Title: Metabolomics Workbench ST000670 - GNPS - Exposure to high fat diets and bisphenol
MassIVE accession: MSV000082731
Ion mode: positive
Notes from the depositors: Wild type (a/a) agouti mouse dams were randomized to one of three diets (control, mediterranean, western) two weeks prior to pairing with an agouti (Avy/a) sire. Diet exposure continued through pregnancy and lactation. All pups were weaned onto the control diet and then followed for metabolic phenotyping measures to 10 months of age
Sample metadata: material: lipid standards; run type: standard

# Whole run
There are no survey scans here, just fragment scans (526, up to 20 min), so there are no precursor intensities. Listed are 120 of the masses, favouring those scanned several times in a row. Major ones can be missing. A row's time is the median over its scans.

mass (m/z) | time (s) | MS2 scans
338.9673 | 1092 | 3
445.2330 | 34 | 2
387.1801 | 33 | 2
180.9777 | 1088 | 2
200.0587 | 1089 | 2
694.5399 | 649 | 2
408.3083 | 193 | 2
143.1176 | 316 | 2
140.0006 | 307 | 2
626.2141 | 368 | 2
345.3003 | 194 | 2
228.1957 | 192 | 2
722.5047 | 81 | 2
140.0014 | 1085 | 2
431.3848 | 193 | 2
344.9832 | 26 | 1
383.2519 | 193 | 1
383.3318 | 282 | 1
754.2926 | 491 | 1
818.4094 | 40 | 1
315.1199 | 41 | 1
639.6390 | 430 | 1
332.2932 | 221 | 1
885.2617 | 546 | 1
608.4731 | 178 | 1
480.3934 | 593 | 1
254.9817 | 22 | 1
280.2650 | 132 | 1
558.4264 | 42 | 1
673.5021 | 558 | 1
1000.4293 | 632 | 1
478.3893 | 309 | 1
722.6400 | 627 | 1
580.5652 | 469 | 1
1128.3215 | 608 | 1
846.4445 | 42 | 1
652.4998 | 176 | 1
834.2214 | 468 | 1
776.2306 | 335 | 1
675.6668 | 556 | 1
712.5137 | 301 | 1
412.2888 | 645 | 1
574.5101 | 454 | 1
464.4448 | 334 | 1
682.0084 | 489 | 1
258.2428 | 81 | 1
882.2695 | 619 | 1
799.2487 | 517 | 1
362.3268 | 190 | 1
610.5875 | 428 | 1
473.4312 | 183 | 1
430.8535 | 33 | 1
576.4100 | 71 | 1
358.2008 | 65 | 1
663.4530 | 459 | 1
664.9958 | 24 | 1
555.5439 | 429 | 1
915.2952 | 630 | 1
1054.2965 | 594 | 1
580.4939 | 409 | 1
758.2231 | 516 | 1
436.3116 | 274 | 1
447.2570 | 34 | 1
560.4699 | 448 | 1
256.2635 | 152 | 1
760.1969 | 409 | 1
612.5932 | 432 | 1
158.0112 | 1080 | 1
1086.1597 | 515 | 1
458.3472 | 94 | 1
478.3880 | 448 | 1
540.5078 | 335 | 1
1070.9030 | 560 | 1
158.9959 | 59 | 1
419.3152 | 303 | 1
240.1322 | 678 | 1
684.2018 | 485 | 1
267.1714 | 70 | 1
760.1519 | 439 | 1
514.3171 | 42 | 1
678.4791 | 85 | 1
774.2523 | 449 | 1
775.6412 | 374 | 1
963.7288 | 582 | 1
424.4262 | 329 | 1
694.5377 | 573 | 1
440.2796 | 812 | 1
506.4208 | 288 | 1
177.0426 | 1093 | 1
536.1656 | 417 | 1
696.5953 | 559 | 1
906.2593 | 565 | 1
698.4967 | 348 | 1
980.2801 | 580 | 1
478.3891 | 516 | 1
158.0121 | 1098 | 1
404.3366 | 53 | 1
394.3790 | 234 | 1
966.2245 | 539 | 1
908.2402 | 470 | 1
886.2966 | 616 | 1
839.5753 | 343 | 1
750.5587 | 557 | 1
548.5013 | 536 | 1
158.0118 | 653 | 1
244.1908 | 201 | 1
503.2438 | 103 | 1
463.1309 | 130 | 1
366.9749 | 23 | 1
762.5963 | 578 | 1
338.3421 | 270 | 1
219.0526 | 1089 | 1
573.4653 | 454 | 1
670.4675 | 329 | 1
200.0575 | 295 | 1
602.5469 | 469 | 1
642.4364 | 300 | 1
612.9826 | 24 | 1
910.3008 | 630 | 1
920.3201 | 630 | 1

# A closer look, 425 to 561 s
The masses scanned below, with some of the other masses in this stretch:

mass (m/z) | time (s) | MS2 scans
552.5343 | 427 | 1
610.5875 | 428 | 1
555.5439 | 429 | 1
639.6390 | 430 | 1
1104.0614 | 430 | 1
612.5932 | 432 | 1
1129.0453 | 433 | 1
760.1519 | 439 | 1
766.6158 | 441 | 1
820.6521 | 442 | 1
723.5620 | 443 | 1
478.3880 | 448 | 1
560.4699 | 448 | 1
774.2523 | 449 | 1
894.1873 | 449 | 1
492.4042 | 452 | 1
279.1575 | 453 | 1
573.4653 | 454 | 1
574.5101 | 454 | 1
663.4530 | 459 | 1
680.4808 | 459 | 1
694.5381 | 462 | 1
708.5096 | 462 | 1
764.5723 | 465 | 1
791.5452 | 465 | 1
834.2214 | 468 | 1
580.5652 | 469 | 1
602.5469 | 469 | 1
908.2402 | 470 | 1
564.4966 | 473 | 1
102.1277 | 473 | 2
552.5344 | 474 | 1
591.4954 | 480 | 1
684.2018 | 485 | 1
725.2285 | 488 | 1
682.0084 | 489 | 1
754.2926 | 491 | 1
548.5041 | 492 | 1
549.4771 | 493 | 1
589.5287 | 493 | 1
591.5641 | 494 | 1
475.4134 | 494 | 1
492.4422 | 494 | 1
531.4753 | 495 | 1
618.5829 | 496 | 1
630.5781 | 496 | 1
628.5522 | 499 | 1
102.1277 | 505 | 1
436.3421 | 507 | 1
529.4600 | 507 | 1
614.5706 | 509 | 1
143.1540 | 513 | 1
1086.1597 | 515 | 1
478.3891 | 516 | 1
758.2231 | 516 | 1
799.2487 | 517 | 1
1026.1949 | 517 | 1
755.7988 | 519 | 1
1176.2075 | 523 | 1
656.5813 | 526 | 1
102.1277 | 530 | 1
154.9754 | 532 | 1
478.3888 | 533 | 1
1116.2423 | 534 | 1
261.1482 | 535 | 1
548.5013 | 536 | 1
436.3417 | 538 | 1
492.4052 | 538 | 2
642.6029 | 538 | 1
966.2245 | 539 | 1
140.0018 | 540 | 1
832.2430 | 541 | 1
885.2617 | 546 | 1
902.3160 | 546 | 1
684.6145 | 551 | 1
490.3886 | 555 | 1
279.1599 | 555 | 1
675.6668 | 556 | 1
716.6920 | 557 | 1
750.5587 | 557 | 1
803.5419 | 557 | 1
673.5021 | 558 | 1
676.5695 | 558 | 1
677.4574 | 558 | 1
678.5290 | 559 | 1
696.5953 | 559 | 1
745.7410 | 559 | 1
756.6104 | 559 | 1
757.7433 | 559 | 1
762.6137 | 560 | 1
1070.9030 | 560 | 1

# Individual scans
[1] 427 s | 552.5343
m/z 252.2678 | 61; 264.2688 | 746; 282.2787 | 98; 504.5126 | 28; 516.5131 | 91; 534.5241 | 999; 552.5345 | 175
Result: ceramide; Cer 18:1;O2/17:0; C35H69NO3; [M+H]+.
Peak assignments: 552.5345: C35H70NO3+ precursor; 534.5241: C35H68NO2+ (H2O lost); 516.5131: C35H66NO+ (2 H2O lost); 282.2787: C18H36NO+; 264.2688: C18H34N+; 252.2678: C17H34N+

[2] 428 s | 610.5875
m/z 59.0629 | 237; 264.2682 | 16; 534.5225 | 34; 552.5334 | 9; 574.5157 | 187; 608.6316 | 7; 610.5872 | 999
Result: Likely inorganic or metal-containing ion.

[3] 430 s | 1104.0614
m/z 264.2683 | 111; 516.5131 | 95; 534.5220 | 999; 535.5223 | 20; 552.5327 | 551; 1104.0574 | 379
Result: Appears at about the same time as scan 1, and together they fit one molecule, C35H69NO3, as [M+H]+ there and [2M+H]+ here. The ion is then C70H139N2O6+.

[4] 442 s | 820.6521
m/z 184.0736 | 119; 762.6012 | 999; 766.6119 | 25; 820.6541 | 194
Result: Ion formula probably C44H91N3O8P+. This ion alone may not settle the call.
Peak assignments: 820.6541: C44H91N3O8P+ precursor; 762.6012: C42H85NO8P+ (C2H6N2 lost); 184.0736: C5H15NO4P+

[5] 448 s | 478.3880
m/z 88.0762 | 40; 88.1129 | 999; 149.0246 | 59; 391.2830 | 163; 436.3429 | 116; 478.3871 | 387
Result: Ion formula probably C29H52NO4+.
Peak assignments: 478.3871: C29H52NO4+ precursor; 436.3429: C26H46NO4+ (C3H6 lost); 391.2830: C24H39O4+ (C5H13N lost); 88.1129: C5H14N+; 88.0762: C4H10NO+

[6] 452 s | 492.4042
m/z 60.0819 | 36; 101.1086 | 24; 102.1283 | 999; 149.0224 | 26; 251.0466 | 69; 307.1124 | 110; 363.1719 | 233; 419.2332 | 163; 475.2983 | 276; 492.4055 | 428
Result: Ion formula probably C30H54NO4+. This spectrum alone may not be enough to confirm it.

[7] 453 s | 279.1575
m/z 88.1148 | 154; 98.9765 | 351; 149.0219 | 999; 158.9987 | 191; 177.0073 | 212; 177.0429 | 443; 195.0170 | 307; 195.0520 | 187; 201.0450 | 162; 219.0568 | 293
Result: Composition C16H23O4+; not identified further. Much of the strong signal is not assigned to this ion.

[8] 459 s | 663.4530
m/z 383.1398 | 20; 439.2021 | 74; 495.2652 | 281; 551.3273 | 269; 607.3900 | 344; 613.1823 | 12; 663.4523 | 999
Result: Neutral formula C42H63O4P ([M+H]+); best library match Tris(2,4-di-tert-butylphenyl)phosphate, SMILES CC(C)(C)c1ccc(OP(=O)(Oc2ccc(C(C)(C)C)cc2C(C)(C)C)Oc2ccc(C(C)(C)C)cc2C(C)(C)C)c(C(C)(C)C)c1. Belongs to Organic acids and derivatives / Organic phosphoric acids and derivatives.
Peak assignments: 663.4523: C42H64O4P+ precursor; 607.3900: C38H56O4P+ (C4H8 lost); 551.3273: C34H48O4P+; 495.2652: C30H40O4P+; 439.2021: C26H32O4P+; 383.1398: C22H24O4P+

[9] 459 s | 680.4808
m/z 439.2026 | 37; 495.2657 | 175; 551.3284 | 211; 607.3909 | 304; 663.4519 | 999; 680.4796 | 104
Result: Appears at about the same time as scan 8, and together they fit one molecule, C42H63O4P, as [M+H]+ there and [M+NH4]+ here. Likely Tris(2,4-di-tert-butylphenyl)phosphate, CC(C)(C)c1ccc(OP(=O)(Oc2ccc(C(C)(C)C)cc2C(C)(C)C)Oc2ccc(C(C)(C)C)cc2C(C)(C)C)c(C(C)(C)C)c1 (C42H63O4P, [M+NH4]+). Class: Organic phosphoric acids and derivatives.
Peak assignments: 680.4796: C42H67NO4P+ precursor; 663.4519: C42H64O4P+ (NH3 lost); 607.3909: C38H56O4P+ (C4H11N lost); 551.3284: C34H48O4P+; 495.2657: C30H40O4P+
Chance of each structure for C42H63O4P [M+NH4]+: Tris(2,4-di-tert-butylphenyl)phosphate, CC(C)(C)c1ccc(OP(=O)(Oc2ccc(C(C)(C)C)cc2C(C)(C)C)Oc2ccc(C(C)(C)C)cc2C(C)(C)C)c(C(C)(C)C)c1: 73%; other: 27%

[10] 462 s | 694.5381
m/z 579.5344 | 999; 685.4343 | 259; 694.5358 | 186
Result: Composition C37H77NO8P+; not identified further.

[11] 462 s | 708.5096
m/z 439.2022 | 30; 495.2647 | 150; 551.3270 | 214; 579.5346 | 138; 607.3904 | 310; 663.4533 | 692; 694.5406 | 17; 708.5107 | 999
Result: Mass differences fit C2H7N to 663.4533. Tentative formulas, best first: C42H72NNaO4P+, score 0.12. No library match.

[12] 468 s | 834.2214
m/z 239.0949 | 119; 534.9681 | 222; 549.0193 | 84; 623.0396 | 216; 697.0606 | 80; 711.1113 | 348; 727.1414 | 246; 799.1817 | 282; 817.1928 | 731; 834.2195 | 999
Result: Mass differences fit NH3 to 817.1928, H2O + NH3 to 799.1817. Formula: undetermined. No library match.

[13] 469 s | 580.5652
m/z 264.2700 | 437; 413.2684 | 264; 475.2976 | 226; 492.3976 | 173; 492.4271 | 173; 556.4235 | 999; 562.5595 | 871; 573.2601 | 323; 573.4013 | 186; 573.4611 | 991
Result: Composition C37H74NO3+; not identified further.

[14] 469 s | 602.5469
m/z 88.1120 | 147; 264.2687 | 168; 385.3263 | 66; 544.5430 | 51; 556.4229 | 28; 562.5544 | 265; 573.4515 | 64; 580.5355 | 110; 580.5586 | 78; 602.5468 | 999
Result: Tentatively the lipid Cer 37:1;O2 (C37H73NO3, [M+Na]+).
Peak assignments: 602.5468: C37H73NNaO3+ precursor; 264.2687: C18H34N+; 88.1120: C5H14N+

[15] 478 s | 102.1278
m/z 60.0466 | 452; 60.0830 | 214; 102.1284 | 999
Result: Ion formula probably C6H16N+.

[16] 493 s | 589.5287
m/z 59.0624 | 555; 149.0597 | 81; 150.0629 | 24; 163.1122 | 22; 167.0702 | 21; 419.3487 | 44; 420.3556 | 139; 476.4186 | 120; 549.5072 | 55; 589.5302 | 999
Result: Composition C37H69N2O3+; not identified further. This ion alone may not settle the call.

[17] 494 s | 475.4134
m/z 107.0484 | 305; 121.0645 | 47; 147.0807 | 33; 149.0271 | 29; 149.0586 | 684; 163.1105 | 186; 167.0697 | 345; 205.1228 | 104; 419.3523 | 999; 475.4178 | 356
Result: Tentatively octadecyl 3-(3-tert-butyl-4-hydroxyphenyl)propanoate, CCCCCCCCCCCCCCCCCCOC(=O)CCc1ccc(O)c(C(C)(C)C)c1 or a related isomer (C31H54O3, [M+H]+). Class: Fatty Acyls.
Peak assignments: 475.4178: C31H55O3+ precursor; 419.3523: C27H47O3+ (C4H8 lost); 205.1228: C13H17O2+; 167.0697: C9H11O3+; 121.0645: C8H9O+; 107.0484: C7H7O+

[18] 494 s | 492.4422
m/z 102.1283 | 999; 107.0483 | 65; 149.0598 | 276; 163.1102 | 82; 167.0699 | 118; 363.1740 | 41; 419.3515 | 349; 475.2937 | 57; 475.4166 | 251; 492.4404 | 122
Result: Elutes with scan 17, and together they fit one molecule, C31H54O3, as [M+H]+ there and [M+NH4]+ here. So this ion is probably C31H58NO3+.
Peak assignments: 492.4404: C31H58NO3+ precursor; 475.4166: C31H55O3+ (NH3 lost); 419.3515: C27H47O3+ (C4H11N lost); 167.0699: C9H11O3+; 149.0598: C9H9O2+; 107.0483: C7H7O+

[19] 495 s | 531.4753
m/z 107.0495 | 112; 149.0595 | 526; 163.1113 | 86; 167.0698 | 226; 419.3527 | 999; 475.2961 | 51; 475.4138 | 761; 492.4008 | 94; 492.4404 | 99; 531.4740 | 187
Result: [M+H]+ of C35H62O3; probably Irganox 1076, CCCCCCCCCCCCCCCCCCOC(=O)CCc1cc(C(C)(C)C)c(O)c(C(C)(C)C)c1 or a near isomer. Class: Fatty Acyls.
Peak assignments: 531.4740: C35H63O3+ precursor; 475.4138: C31H55O3+ (C4H8 lost); 419.3527: C27H47O3+; 167.0698: C9H11O3+; 163.1113: C11H15O+; 149.0595: C9H9O2+; 107.0495: C7H7O+

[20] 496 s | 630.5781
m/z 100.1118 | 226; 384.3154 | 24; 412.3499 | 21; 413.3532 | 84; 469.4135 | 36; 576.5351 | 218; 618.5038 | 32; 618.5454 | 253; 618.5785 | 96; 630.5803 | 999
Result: Composition C39H77NNaO3+; not identified further. This scan alone may not settle the call.

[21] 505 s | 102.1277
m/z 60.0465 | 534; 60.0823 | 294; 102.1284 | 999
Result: Ion formula probably C6H16N+.

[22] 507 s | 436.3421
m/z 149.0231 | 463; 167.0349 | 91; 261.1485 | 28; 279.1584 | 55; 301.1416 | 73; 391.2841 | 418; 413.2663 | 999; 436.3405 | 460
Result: Composition C26H46NO4+; not identified further. This scan alone may not settle the call.

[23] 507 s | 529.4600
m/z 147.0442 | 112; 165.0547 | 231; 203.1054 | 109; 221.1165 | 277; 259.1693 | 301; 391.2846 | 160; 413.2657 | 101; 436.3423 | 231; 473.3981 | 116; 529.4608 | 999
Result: Tentatively CCCCCCCCCCCCCCCCCCOC(=O)C=Cc1cc(C(C)(C)C)c(O)c(C(C)(C)C)c1 or a related isomer (C35H60O3, [M+H]+).
Peak assignments: 529.4608: C35H61O3+ precursor; 473.3981: C31H53O3+ (C4H8 lost); 259.1693: C17H23O2+; 221.1165: C13H17O3+; 165.0547: C9H9O3+; 147.0442: C9H7O2+

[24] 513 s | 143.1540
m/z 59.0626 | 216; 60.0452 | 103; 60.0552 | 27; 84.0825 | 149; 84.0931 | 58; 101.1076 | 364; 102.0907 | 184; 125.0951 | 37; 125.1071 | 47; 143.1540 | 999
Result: Ion formula probably C8H19N2+. This ion alone may not settle the call.

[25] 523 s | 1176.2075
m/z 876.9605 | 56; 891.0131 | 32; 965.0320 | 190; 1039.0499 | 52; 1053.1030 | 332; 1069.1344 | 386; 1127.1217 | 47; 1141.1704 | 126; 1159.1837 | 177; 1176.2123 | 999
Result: Mass differences fit NH3 to 1159.1837, H2O + NH3 to 1141.1704. Formula: undetermined. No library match.

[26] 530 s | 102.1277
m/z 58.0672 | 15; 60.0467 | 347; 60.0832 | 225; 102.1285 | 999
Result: Ion formula probably C6H16N+.

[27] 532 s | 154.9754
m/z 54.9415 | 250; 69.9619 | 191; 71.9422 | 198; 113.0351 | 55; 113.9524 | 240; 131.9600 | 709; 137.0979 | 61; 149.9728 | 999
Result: Likely inorganic or metal-containing ion.

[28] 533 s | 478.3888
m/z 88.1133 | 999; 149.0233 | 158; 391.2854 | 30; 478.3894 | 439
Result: Ion formula probably C29H52NO4+. This scan alone may not settle the call.

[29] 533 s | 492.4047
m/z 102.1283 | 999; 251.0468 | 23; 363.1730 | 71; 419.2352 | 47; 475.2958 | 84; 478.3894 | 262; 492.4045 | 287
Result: Ion formula probably C30H54NO4+.
Peak assignments: 492.4045: C30H54NO4+ precursor; 478.3894: C29H52NO4+ (CH2 lost); 102.1283: C6H16N+

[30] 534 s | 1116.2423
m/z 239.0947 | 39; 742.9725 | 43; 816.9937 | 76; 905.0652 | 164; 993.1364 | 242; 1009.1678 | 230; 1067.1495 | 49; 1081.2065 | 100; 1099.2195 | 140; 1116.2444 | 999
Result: Mass differences fit NH3 to 1099.2195, H2O + NH3 to 1081.2065. Formula: undetermined. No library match.

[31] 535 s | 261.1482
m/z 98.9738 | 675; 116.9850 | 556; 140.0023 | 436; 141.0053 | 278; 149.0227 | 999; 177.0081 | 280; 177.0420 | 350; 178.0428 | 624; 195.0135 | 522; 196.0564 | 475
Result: Ion formula probably C16H21O3+. This ion alone may not settle the call. Much of the strong signal is not assigned to this ion.

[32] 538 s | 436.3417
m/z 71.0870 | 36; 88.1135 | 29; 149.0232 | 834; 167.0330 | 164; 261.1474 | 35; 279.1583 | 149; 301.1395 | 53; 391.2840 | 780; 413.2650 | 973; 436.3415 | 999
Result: Ion C26H46NO4+, likely [M+NH4]+ of C26H42O4; structure open. Class: Benzene and substituted derivatives. This scan alone may not settle the call.
Peak assignments: 436.3415: C26H46NO4+ precursor; 391.2840: C24H39O4+ (C2H7N lost); 279.1583: C16H23O4+; 167.0330: C8H7O4+; 149.0232: C8H5O3+

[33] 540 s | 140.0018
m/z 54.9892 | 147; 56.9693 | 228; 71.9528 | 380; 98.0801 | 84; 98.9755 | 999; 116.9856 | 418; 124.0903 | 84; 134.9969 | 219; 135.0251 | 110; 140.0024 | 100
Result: Likely inorganic or metal-containing ion.

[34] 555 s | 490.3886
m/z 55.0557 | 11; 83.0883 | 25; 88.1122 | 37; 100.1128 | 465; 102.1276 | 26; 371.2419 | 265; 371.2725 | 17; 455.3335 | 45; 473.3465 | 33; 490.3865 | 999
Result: Ion formula probably C30H52NO4+. This spectrum alone may not be enough to confirm it.
Peak assignments: 490.3865: C30H52NO4+ precursor; 102.1276: C6H16N+; 100.1128: C6H14N+; 88.1122: C5H14N+

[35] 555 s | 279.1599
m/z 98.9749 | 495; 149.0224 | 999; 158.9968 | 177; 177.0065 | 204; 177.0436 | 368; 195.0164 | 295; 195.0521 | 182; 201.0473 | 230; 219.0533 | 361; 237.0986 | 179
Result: Ion C16H23O4+, likely [M+H]+ of C16H22O4; structure open. Much of the strong signal is not assigned to this ion.

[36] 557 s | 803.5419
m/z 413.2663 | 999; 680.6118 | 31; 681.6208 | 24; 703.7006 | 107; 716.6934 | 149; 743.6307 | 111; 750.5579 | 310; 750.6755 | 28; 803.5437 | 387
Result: Ion formula probably C48H76NaO8+. Class: Steroids and steroid derivatives.

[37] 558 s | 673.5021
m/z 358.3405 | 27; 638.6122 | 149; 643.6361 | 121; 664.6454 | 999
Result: Likely inorganic or metal-containing ion.

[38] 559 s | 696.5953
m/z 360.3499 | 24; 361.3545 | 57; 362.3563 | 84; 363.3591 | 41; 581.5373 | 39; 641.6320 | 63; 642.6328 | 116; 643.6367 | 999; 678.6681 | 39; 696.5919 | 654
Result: Likely inorganic or metal-containing ion.

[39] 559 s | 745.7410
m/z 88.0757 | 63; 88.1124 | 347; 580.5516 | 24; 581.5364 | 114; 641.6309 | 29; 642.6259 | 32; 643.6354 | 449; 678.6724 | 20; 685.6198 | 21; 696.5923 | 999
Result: Fragments with one fitting formula: 88.1124 C5H14N+, 88.0757 C4H10NO+. Formula: undetermined. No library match.

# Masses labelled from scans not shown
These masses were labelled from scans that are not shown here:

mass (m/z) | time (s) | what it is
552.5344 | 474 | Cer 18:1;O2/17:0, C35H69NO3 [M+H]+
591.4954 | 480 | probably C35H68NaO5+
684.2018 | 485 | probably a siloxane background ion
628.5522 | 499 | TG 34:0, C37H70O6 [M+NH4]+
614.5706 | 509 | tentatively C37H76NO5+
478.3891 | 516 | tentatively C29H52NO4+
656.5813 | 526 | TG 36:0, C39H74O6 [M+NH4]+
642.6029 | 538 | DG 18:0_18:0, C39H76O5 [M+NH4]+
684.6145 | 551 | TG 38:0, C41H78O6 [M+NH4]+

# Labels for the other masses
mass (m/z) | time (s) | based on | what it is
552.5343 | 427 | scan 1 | Cer 18:1;O2/17:0, C35H69NO3 [M+H]+
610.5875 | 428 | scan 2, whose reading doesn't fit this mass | unassigned
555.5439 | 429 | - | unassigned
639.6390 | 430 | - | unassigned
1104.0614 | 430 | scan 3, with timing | probably [2M+H]+ of the molecule that gives 552.5343 (Cer 18:1;O2/17:0)
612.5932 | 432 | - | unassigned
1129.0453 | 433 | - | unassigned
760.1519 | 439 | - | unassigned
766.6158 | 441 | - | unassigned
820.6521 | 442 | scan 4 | tentatively C44H91N3O8P+
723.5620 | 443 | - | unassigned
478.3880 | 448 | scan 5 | tentatively C29H52NO4+
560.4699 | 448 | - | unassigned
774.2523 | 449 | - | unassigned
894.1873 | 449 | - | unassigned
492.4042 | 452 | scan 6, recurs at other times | tentatively C30H54NO4+ (perhaps background, or a peak's tail)
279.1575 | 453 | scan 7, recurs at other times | probably C16H23O4+ (the spectrum may be mixed) (perhaps background, or a peak's tail)
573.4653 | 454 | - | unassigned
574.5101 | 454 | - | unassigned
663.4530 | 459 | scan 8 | putatively Tris(2,4-di-tert-butylphenyl)phosphate, C42H63O4P [M+H]+, usually a lab contaminant
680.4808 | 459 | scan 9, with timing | probably [M+NH4]+ of the molecule that gives 663.4530 (putatively Tris(2,4-di-tert-butylphenyl)phosphate), usually a lab contaminant
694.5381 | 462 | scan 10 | probably C37H77NO8P+
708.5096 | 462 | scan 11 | unassigned
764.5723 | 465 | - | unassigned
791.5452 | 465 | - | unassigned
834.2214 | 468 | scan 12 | unassigned
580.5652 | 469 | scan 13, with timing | probably [M+H]+ of the molecule that gives 602.5469 (tentatively Cer 37:1;O2)
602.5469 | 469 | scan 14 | tentatively Cer 37:1;O2, C37H73NO3 [M+Na]+
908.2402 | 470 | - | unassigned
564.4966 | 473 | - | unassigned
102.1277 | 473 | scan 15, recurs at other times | tentatively C6H16N+ (perhaps background, or a peak's tail)
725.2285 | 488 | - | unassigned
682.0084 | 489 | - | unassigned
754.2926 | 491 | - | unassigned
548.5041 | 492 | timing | probably [M+NH4]+ of the molecule that gives 531.4753 (likely Irganox 1076 or an isomer), usually a lab contaminant
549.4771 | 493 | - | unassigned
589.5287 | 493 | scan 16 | probably C37H69N2O3+
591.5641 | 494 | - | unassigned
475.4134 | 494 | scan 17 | tentatively octadecyl 3-(3-tert-butyl-4-hydroxyphenyl)propanoate or an isomer, C31H54O3 [M+H]+, usually a lab contaminant
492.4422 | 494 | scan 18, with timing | probably [M+NH4]+ of the molecule that gives 475.4134 (C31H54O3), usually a lab contaminant
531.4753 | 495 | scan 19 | likely Irganox 1076 or an isomer, C35H62O3 [M+H]+, usually a lab contaminant
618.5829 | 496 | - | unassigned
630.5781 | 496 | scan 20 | probably C39H77NNaO3+
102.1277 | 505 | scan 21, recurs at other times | tentatively C6H16N+ (perhaps background, or a peak's tail)
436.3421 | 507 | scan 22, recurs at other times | probably C26H46NO4+ (perhaps background, or a peak's tail)
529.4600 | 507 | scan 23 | tentatively CCCCCCCCCCCCCCCCCCOC(=O)C=Cc1cc(C(C)(C)C)c(O)c(C(C)(C)C)c1 or an isomer, C35H60O3 [M+H]+, usually a lab contaminant
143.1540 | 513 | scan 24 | tentatively C8H19N2+
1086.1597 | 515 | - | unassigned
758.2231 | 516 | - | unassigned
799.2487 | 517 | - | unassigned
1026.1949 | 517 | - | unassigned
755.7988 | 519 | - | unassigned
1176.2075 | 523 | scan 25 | unassigned
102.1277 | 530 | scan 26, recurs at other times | tentatively C6H16N+ (perhaps background, or a peak's tail)
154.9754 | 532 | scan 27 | probably an inorganic or metal-containing ion
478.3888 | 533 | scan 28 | tentatively C29H52NO4+
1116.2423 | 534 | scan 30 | unassigned
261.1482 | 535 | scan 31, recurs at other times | tentatively C16H21O3+ (the spectrum may be mixed) (perhaps background, or a peak's tail)
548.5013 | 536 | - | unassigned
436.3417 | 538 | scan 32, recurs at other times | probably C26H42O4 [M+NH4]+ (perhaps background, or a peak's tail)
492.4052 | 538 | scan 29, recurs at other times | tentatively C30H54NO4+ (perhaps background, or a peak's tail)
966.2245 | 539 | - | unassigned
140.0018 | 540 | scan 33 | probably an inorganic or metal-containing ion
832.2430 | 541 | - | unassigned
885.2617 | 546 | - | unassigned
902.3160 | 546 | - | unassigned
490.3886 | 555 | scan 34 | tentatively C30H52NO4+
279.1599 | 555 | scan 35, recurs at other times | probably C16H22O4 [M+H]+ (the spectrum may be mixed) (perhaps background, or a peak's tail)
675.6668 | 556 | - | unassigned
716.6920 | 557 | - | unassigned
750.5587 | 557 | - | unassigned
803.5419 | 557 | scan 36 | tentatively C48H76NaO8+
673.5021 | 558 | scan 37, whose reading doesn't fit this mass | unassigned
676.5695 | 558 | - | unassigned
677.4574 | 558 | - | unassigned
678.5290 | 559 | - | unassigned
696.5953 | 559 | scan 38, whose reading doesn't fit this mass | unassigned
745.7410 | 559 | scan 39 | unassigned
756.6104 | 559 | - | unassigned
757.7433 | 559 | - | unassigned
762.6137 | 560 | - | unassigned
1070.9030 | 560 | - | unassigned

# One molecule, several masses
- At 427 s, 2 masses probably come from one molecule, Cer 18:1;O2/17:0 (C35H69NO3): 552.5343 [M+H]+ and 1104.0614 [2M+H]+.
- At 459 s, 2 masses probably come from one molecule, putatively Tris(2,4-di-tert-butylphenyl)phosphate (C42H63O4P), usually a lab contaminant: 663.4530 [M+H]+ and 680.4808 [M+NH4]+.
- At 469 s, 2 masses probably come from one molecule, tentatively Cer 37:1;O2 (C37H73NO3): 602.5469 [M+Na]+ and 580.5652 [M+H]+.
- At 494 s, 2 masses probably come from one molecule, tentatively octadecyl 3-(3-tert-butyl-4-hydroxyphenyl)propanoate or an isomer (C31H54O3), usually a lab contaminant: 475.4134 [M+H]+ and 492.4422 [M+NH4]+.
- At 495 s, 2 masses probably come from one molecule, likely Irganox 1076 or an isomer (C35H62O3), usually a lab contaminant: 531.4753 [M+H]+ and 548.5041 [M+NH4]+.